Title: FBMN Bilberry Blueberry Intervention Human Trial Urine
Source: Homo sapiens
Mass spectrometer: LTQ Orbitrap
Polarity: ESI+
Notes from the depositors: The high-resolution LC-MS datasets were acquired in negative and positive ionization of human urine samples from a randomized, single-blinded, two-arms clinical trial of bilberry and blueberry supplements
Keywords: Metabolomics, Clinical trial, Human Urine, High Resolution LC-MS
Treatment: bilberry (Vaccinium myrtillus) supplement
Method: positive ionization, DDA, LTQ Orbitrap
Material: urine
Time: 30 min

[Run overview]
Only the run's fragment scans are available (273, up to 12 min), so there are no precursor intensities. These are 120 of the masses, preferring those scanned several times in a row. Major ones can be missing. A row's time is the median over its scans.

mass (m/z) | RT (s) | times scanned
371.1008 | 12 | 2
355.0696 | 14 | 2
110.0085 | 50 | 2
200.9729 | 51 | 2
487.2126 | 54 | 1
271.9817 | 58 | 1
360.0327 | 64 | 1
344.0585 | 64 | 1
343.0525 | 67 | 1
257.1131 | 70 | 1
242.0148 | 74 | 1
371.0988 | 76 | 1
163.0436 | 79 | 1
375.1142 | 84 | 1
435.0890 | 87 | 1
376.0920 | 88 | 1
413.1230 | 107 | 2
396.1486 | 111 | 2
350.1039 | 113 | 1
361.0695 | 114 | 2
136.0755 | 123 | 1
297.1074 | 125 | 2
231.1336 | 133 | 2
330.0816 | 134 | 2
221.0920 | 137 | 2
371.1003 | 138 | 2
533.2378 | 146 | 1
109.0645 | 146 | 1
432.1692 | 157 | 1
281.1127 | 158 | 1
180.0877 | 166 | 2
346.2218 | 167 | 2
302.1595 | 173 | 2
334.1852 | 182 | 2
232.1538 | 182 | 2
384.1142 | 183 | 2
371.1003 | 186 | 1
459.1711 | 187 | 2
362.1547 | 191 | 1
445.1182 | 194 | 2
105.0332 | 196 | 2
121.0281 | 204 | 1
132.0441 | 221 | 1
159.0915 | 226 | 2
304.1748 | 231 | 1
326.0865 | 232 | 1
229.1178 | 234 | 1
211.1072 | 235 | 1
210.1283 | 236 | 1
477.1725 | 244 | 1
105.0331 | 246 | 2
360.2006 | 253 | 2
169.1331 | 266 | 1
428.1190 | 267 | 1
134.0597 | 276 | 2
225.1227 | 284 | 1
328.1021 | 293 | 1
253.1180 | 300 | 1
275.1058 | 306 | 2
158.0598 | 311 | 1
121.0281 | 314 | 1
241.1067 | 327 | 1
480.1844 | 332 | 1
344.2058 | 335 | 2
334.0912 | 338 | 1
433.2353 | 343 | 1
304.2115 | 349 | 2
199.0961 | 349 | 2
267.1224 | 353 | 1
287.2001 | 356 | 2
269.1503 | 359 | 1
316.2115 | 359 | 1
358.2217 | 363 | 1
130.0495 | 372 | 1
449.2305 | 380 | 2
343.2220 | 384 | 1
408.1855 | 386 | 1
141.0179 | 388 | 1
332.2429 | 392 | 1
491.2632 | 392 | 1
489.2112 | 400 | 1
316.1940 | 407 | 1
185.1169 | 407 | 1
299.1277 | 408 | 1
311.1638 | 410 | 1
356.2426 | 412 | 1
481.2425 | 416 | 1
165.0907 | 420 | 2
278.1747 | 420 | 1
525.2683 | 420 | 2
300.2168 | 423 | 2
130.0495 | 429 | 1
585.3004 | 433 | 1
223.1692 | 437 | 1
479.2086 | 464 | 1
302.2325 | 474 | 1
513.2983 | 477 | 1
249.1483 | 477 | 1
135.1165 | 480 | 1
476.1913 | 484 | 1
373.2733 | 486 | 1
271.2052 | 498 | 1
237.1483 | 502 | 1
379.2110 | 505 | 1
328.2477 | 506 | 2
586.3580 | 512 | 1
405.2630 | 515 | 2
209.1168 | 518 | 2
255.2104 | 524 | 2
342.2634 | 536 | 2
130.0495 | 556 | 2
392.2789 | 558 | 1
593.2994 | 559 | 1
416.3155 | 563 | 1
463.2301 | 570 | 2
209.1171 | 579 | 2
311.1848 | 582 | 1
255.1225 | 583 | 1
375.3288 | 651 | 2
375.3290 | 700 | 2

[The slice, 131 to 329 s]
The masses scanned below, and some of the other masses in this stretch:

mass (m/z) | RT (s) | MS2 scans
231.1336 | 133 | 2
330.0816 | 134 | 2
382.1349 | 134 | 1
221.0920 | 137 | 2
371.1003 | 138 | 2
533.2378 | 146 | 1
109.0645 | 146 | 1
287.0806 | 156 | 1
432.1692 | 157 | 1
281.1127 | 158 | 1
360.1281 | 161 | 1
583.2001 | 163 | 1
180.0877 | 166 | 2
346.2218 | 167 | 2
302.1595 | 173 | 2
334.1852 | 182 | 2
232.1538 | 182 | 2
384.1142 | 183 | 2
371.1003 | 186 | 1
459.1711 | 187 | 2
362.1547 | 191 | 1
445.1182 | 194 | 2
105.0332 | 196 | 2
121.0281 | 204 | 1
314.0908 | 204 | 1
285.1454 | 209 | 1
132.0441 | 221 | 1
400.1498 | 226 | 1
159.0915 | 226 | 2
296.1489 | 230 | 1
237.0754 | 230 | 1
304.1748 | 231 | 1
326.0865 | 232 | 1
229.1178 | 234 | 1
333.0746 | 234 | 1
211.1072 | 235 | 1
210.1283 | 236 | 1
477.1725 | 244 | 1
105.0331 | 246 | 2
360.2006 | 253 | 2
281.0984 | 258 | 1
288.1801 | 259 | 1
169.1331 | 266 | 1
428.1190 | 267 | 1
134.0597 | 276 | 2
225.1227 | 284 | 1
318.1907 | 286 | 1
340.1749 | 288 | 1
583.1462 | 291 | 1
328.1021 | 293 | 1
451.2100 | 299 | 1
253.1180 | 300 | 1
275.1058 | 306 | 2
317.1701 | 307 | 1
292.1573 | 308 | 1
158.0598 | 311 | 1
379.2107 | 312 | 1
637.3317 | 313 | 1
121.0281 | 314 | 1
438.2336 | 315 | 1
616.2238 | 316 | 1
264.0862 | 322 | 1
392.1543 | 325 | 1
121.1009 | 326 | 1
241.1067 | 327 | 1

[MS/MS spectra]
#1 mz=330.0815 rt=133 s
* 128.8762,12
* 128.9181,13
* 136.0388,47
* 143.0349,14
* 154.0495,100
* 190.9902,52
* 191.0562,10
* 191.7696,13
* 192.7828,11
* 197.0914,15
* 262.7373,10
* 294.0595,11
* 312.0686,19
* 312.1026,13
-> The ion is C13H16NO9+.

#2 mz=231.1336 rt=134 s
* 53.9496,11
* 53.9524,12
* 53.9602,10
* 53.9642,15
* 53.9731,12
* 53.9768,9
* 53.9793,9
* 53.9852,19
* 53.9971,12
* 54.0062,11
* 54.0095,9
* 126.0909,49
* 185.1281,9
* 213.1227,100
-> [M+H]+ of C10H18N2O4; a weak lead is N,N'-Diacetyl-lysine, CC(=O)NCCCCC(NC(C)=O)C(=O)O or something close to it. (p = 0.51).
Peak assignments:
53.9971: C2NO+
126.0909: C7H12NO+
185.1281: C9H17N2O2+ loss of CH2O2
213.1227: C10H17N2O3+ loss of H2O
Ranked candidates for C10H18N2O4 [M+H]+:
37% N,N'-Diacetyl-lysine, CC(=O)NCCCCC(NC(C)=O)C(=O)O
63% none of these

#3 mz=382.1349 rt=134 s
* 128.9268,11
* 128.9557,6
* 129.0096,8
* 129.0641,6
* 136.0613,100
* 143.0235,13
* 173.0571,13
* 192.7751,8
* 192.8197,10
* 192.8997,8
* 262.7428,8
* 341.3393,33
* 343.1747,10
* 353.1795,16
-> No confident formula. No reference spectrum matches.

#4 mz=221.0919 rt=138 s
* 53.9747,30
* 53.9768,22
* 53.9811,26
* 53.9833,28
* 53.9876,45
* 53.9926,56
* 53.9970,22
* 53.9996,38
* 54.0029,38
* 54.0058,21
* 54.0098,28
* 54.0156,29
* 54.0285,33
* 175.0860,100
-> [M+H]+ of C11H12N2O3; a weak lead is 5-hydroxy-l-tryptophan, NC(Cc1c[nH]c2ccc(O)cc12)C(=O)O or something close to it. Much of the strong signal is not assigned to this ion.

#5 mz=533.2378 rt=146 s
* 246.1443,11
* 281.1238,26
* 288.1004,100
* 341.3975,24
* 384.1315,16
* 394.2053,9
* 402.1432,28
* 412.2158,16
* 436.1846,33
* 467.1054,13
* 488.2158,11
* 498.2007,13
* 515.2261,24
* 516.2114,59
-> Ion C21H37N6O8S+, likely [M+H]+ of C21H36N6O8S; structure open. (p = 0.96).
Peak assignments:
246.1443: C10H20N3O4+
281.1238: C12H17N4O4+
384.1315: C15H22N5O5S+
402.1432: C15H24N5O6S+
436.1846: C16H30N5O7S+ loss of C5H7NO
488.2158: C20H34N5O7S+ loss of CH3NO
498.2007: C21H32N5O7S+ loss of H2O + NH3
515.2261: C21H35N6O7S+ loss of H2O
516.2114: C21H34N5O8S+ loss of NH3

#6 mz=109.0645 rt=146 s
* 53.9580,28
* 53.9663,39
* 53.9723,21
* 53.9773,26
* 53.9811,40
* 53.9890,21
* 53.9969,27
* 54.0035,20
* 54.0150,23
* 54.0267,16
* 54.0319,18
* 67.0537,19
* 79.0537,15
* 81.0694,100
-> Ion formula probably C7H9O+. Much of the strong signal is not assigned to this ion.

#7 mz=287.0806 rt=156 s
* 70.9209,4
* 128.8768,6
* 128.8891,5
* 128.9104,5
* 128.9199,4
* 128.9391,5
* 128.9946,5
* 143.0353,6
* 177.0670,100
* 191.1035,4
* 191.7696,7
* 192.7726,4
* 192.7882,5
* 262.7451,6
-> Tentatively CCC1(COP(C)(=O)OC)COP(C)(=O)OC1 (C9H20O6P2, [M+H]+). A better scan would help confirm this. (p = 0.53).
Peak assignments:
177.0670: C7H14O3P+
Ranked candidates for C9H20O6P2 [M+H]+:
53% CCC1(COP(C)(=O)OC)COP(C)(=O)OC1
47% none of these

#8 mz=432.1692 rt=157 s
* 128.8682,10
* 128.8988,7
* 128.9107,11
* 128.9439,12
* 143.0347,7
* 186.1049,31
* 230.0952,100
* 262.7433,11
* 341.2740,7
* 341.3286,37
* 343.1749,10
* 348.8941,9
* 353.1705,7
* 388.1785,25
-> Ion formula probably C20H26N5O4S+. (p = 0.56).
Peak assignments:
186.1049: C8H16N3S+
343.1749: C18H23N4O3+ loss of C2H3NOS
388.1785: C19H26N5O2S+ loss of CO2

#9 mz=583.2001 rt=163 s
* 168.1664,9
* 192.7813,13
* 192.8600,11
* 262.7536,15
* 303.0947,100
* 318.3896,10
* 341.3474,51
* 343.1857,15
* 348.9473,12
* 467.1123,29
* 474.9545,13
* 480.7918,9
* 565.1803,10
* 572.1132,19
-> Ion formula probably C26H32N4NaO10+. Another ion of the same compound would help confirm this.

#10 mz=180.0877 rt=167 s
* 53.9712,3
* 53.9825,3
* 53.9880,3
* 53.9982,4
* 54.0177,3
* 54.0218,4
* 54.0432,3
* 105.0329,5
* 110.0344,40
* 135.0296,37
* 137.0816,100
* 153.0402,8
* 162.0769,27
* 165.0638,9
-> Ion C7H10N5O+, likely [M+H]+ of C7H9N5O; structure open. (p = 0.99). Class: Imidazopyrimidines.
Peak assignments:
53.9982: C2NO+
110.0344: C4H4N3O+ loss of C3H6N2
135.0296: C5H3N4O+ loss of C2H7N
137.0816: C6H9N4+ loss of HNCO
162.0769: C7H8N5+ loss of H2O
Ranked candidates for C7H9N5O [M+H]+:
16% CN(C)c1nc2nc[nH]c2c(=O)[nH]1
84% none of these

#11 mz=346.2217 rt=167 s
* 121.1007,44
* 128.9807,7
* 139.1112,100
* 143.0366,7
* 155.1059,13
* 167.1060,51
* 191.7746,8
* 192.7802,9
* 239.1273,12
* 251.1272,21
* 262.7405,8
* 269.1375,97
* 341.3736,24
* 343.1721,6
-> Ion formula probably C17H32NO6+. A better scan would help confirm this. (p = 0.79).
Peak assignments:
121.1007: C9H13+
128.9807: C4HO5+
139.1112: C9H15O+
155.1059: C9H15O2+
167.1060: C10H15O2+
251.1272: C14H19O4+
269.1375: C14H21O5+

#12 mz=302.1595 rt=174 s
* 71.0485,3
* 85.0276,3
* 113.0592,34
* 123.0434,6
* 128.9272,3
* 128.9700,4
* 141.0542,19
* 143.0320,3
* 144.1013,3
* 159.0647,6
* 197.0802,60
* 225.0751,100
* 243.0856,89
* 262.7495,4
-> The ion is C14H24NO6+. (p = 0.98).
Peak assignments:
113.0592: C6H9O2+
123.0434: C7H7O2+
141.0542: C7H9O3+
159.0647: C7H11O4+
197.0802: C10H13O4+
225.0751: C11H13O5+
243.0856: C11H15O6+ loss of C3H9N

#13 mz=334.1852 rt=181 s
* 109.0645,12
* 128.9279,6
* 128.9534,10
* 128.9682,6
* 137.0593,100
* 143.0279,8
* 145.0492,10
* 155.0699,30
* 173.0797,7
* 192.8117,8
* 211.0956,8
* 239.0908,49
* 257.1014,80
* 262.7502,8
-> Ion formula probably C15H28NO7+. (p = 0.73).
Peak assignments:
109.0645: C7H9O+
137.0593: C8H9O2+
145.0492: C6H9O4+
155.0699: C8H11O3+
173.0797: C8H13O4+
239.0908: C12H15O5+
257.1014: C12H17O6+

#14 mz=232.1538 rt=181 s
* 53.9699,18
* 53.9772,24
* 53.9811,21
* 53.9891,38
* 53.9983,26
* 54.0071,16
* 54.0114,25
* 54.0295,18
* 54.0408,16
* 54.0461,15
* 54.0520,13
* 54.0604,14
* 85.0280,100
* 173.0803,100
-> Ion formula probably C11H22NO4+.

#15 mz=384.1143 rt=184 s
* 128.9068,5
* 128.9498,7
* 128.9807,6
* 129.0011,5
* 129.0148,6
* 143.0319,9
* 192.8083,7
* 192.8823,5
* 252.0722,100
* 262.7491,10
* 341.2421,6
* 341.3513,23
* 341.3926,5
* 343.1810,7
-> [M+H]+ of C14H17N5O8, probably S-N6-succinyladenosine, O=C(O)CC(Nc1ncnc2c1ncn2C1OC(CO)C(O)C1O)C(=O)O. (p = 0.80).
Peak assignments:
128.9807: C4HO5+
252.0722: C9H10N5O4+
Ranked candidates for C14H17N5O8 [M+H]+:
80% S-N6-succinyladenosine, O=C(O)CC(Nc1ncnc2c1ncn2C1OC(CO)C(O)C1O)C(=O)O
20% none of these

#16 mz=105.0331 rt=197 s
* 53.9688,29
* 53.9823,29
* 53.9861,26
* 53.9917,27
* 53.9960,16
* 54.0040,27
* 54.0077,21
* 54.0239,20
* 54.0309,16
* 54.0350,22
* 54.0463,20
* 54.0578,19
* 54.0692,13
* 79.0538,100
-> The ion is C7H5O+. Possibly formed in the source. Much of the strong signal is not assigned to this ion.

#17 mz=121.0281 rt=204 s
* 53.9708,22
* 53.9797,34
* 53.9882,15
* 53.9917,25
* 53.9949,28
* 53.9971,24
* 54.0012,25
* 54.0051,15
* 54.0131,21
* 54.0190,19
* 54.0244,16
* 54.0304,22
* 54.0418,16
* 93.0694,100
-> Ion formula probably C7H5O2+. The call may need more than this one scan. Much of the strong signal is not assigned to this ion.

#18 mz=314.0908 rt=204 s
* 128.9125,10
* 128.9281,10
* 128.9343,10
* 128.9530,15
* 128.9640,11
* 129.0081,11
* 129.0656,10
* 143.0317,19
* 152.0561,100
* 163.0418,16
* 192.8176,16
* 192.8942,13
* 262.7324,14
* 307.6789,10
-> No confident formula. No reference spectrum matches.

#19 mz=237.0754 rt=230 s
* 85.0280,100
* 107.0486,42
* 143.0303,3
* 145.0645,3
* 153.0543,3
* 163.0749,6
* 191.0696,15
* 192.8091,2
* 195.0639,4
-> The ion is C12H13O5+. (p = 0.99).
Peak assignments:
85.0280: C4H5O2+
107.0486: C7H7O+
163.0749: C10H11O2+ loss of C2H2O3
191.0696: C11H11O3+ loss of CH2O2

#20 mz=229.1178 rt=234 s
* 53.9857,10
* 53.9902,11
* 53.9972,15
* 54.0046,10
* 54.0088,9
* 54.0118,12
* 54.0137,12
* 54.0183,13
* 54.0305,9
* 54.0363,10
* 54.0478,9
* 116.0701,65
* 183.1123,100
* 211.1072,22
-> Ion C10H17N2O4+, likely [M+H]+ of C10H16N2O4; structure open. (p = 0.94).
Peak assignments:
53.9972: C2NO+
116.0701: C5H10NO2+
183.1123: C9H15N2O2+ loss of CH2O2
211.1072: C10H15N2O3+ loss of H2O

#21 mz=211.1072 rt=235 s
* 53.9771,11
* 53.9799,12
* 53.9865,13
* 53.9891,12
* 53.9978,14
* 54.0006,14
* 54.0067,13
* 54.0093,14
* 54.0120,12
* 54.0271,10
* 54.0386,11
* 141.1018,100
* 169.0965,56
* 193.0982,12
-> Ion C10H15N2O3+, likely [M+H]+ of C10H14N2O3; structure open. (p = 0.76).
Peak assignments:
53.9978: C2NO+
141.1018: C7H13N2O+ loss of C3H2O2
169.0965: C8H13N2O2+ loss of C2H2O

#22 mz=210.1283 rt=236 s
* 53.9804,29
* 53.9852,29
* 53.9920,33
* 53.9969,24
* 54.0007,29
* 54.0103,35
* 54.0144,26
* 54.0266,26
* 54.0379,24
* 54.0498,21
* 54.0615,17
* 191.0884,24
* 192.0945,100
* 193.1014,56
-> Neutral losses: NH3 to 193.1014. No confident formula. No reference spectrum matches.

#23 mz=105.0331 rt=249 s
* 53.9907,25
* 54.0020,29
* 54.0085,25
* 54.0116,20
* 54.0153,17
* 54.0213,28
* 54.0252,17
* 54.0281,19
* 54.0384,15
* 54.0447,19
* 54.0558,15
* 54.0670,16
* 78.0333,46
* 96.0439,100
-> Ion formula probably C7H5O+. Possibly formed in the source. Much of the strong signal is not assigned to this ion.

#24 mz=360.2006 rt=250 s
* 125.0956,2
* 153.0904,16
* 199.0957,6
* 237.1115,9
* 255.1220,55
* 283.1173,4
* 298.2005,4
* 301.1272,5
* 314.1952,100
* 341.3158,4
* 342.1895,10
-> Ion C17H30NO7+, likely [M+H]+ of C17H29NO7; structure open. (p = 0.72).
Peak assignments:
153.0904: C9H13O2+
199.0957: C10H15O4+
255.1220: C13H19O5+
298.2005: C16H28NO4+ loss of CH2O3
301.1272: C14H21O7+ loss of C3H9N
314.1952: C16H28NO5+ loss of CH2O2
342.1895: C17H28NO6+ loss of H2O

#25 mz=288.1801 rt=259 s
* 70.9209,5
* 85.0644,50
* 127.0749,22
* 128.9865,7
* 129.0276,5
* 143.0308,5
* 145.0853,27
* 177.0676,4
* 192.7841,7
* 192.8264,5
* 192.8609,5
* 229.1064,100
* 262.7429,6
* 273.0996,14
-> The ion is C14H26NO5+. (p = 0.97).
Peak assignments:
85.0644: C5H9O+
127.0749: C7H11O2+
145.0853: C7H13O3+
229.1064: C11H17O5+ loss of C3H9N

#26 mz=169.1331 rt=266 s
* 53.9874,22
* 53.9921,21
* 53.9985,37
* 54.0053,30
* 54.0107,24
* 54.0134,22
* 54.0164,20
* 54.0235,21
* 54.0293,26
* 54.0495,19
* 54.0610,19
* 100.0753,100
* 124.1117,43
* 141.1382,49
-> Ion formula probably C9H17N2O+. Much of the strong signal is not assigned to this ion.

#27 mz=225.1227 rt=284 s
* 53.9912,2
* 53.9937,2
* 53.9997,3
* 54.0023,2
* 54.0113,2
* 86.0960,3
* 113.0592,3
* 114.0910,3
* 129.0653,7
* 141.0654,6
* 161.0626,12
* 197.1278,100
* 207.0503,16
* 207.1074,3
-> The ion is C11H17N2O3+. Another ion of the same compound would help confirm this. (p = 0.93).
Peak assignments:
129.0653: C5H9N2O2+ loss of C6H8O
141.0654: C6H9N2O2+ loss of C5H8O
197.1278: C10H17N2O2+ loss of CO

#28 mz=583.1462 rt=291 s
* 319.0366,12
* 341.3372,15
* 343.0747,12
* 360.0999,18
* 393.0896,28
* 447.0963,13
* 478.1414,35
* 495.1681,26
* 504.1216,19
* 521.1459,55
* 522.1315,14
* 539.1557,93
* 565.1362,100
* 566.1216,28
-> Formula only (level 4): ion C28H20FN8O6+; adduct uncertain.
Peak assignments:
478.1414: C26H17FN7O2+
495.1681: C26H20FN8O2+ loss of C2O4
504.1216: C27H15FN7O3+ loss of CH5NO3
521.1459: C27H18FN8O3+ loss of CH2O3
522.1315: C27H17FN7O4+ loss of CH3NO2
539.1557: C27H20FN8O4+ loss of CO2
565.1362: C28H18FN8O5+ loss of H2O
566.1216: C28H17FN7O6+ loss of NH3

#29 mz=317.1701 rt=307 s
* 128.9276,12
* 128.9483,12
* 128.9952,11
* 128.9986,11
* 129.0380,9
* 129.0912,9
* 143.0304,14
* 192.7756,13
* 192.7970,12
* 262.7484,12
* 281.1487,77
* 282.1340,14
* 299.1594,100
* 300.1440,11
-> Ion C14H25N2O6+, likely [M+H]+ of C14H24N2O6; structure open. (p = 0.77).
Peak assignments:
129.0912: C7H13O2+
281.1487: C14H21N2O4+ loss of 2 H2O
282.1340: C14H20NO5+ loss of H2O + NH3
299.1594: C14H23N2O5+ loss of H2O
300.1440: C14H22NO6+ loss of NH3

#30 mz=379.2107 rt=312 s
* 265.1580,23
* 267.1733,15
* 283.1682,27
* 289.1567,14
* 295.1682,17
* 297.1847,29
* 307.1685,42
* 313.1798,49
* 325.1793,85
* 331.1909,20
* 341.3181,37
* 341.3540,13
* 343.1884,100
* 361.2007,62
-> Ion C21H31O6+, likely [M+H]+ of C21H30O6; structure open. (p = 0.97).
Peak assignments:
265.1580: C19H21O+
267.1733: C19H23O+
283.1682: C19H23O2+
295.1682: C20H23O2+
297.1847: C20H25O2+
307.1685: C21H23O2+
313.1798: C20H25O3+
325.1793: C21H25O3+ loss of 3 H2O
343.1884: C21H27O4+ loss of 2 H2O
361.2007: C21H29O5+ loss of H2O

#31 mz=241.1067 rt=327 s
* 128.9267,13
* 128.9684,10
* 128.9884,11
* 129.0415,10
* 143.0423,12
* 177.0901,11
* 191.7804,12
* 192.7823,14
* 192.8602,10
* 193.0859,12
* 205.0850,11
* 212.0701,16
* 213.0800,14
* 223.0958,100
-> The ion is C12H17O5+. (p = 0.94).
Peak assignments:
177.0901: C11H13O2+ loss of CH2O2 + H2O
193.0859: C11H13O3+ loss of CH4O2
205.0850: C12H13O3+ loss of 2 H2O
223.0958: C12H15O4+ loss of H2O

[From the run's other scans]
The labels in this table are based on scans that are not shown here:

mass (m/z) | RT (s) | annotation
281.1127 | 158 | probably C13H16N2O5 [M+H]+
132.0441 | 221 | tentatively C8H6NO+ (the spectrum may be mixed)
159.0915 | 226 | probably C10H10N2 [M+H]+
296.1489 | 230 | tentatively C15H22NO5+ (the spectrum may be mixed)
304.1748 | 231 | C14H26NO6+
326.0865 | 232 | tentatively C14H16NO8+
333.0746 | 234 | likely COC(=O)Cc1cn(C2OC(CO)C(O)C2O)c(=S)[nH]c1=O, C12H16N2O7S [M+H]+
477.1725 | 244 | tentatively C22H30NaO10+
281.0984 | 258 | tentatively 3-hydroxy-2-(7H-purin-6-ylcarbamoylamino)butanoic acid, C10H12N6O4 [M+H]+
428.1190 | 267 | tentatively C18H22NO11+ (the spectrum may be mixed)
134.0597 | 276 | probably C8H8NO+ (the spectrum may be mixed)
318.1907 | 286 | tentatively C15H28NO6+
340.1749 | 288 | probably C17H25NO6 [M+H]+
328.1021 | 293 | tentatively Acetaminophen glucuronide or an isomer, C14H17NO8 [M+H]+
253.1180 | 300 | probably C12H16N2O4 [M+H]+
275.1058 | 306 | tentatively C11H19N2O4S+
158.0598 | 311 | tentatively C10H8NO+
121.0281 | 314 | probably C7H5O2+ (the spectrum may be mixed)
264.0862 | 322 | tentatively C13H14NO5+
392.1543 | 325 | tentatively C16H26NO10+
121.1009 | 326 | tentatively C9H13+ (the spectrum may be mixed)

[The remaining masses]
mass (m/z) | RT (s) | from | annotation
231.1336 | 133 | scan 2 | tentatively N,N'-Diacetyl-lysine or an isomer, C10H18N2O4 [M+H]+
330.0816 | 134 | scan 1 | probably C13H16NO9+
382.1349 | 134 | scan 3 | unassigned
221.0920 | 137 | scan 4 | tentatively 5-hydroxy-l-tryptophan or an isomer, C11H12N2O3 [M+H]+ (the spectrum may be mixed)
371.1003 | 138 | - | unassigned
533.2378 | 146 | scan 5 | probably C21H36N6O8S [M+H]+
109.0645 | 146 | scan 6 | tentatively C7H9O+ (the spectrum may be mixed)
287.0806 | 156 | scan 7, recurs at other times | tentatively CCC1(COP(C)(=O)OC)COP(C)(=O)OC1, C9H20O6P2 [M+H]+, usually a lab contaminant (perhaps background, or a peak's tail)
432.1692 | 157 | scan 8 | tentatively C20H26N5O4S+
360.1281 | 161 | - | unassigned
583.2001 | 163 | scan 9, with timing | probably [2M+Na]+ of the molecule that gives 281.1127 (C13H16N2O5)
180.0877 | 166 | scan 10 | probably C7H9N5O [M+H]+
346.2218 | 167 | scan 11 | tentatively C17H32NO6+
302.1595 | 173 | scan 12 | C14H24NO6+
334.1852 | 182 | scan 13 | tentatively C15H28NO7+
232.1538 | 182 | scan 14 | tentatively C11H22NO4+
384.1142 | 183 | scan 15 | likely S-N6-succinyladenosine, C14H17N5O8 [M+H]+
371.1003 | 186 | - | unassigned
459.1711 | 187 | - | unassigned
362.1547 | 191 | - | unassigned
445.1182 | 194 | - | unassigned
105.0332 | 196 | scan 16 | probably C7H5O+ (the spectrum may be mixed)
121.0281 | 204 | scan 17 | tentatively C7H5O2+ (the spectrum may be mixed)
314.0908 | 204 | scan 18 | unassigned
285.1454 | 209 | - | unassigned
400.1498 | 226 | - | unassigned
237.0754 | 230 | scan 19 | C12H13O5+
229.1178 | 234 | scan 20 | probably C10H16N2O4 [M+H]+
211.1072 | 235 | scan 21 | probably C10H14N2O3 [M+H]+
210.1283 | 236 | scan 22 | unassigned
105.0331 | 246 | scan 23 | tentatively C7H5O+ (the spectrum may be mixed)
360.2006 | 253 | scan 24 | probably C17H29NO7 [M+H]+
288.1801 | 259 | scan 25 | C14H26NO5+
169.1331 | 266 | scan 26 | tentatively C9H17N2O+ (the spectrum may be mixed)
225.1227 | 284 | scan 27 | probably C11H17N2O3+
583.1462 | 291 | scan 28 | C28H20FN8O6+
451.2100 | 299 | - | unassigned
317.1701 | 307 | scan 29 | probably C14H24N2O6 [M+H]+
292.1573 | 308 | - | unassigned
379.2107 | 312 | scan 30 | probably C21H30O6 [M+H]+
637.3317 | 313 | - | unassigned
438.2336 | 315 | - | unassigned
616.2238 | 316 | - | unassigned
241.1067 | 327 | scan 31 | C12H17O5+

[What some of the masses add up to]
- At 158 s, 2 masses probably come from one molecule, C13H16N2O5: 281.1127 [M+H]+ and 583.2001 [2M+Na]+.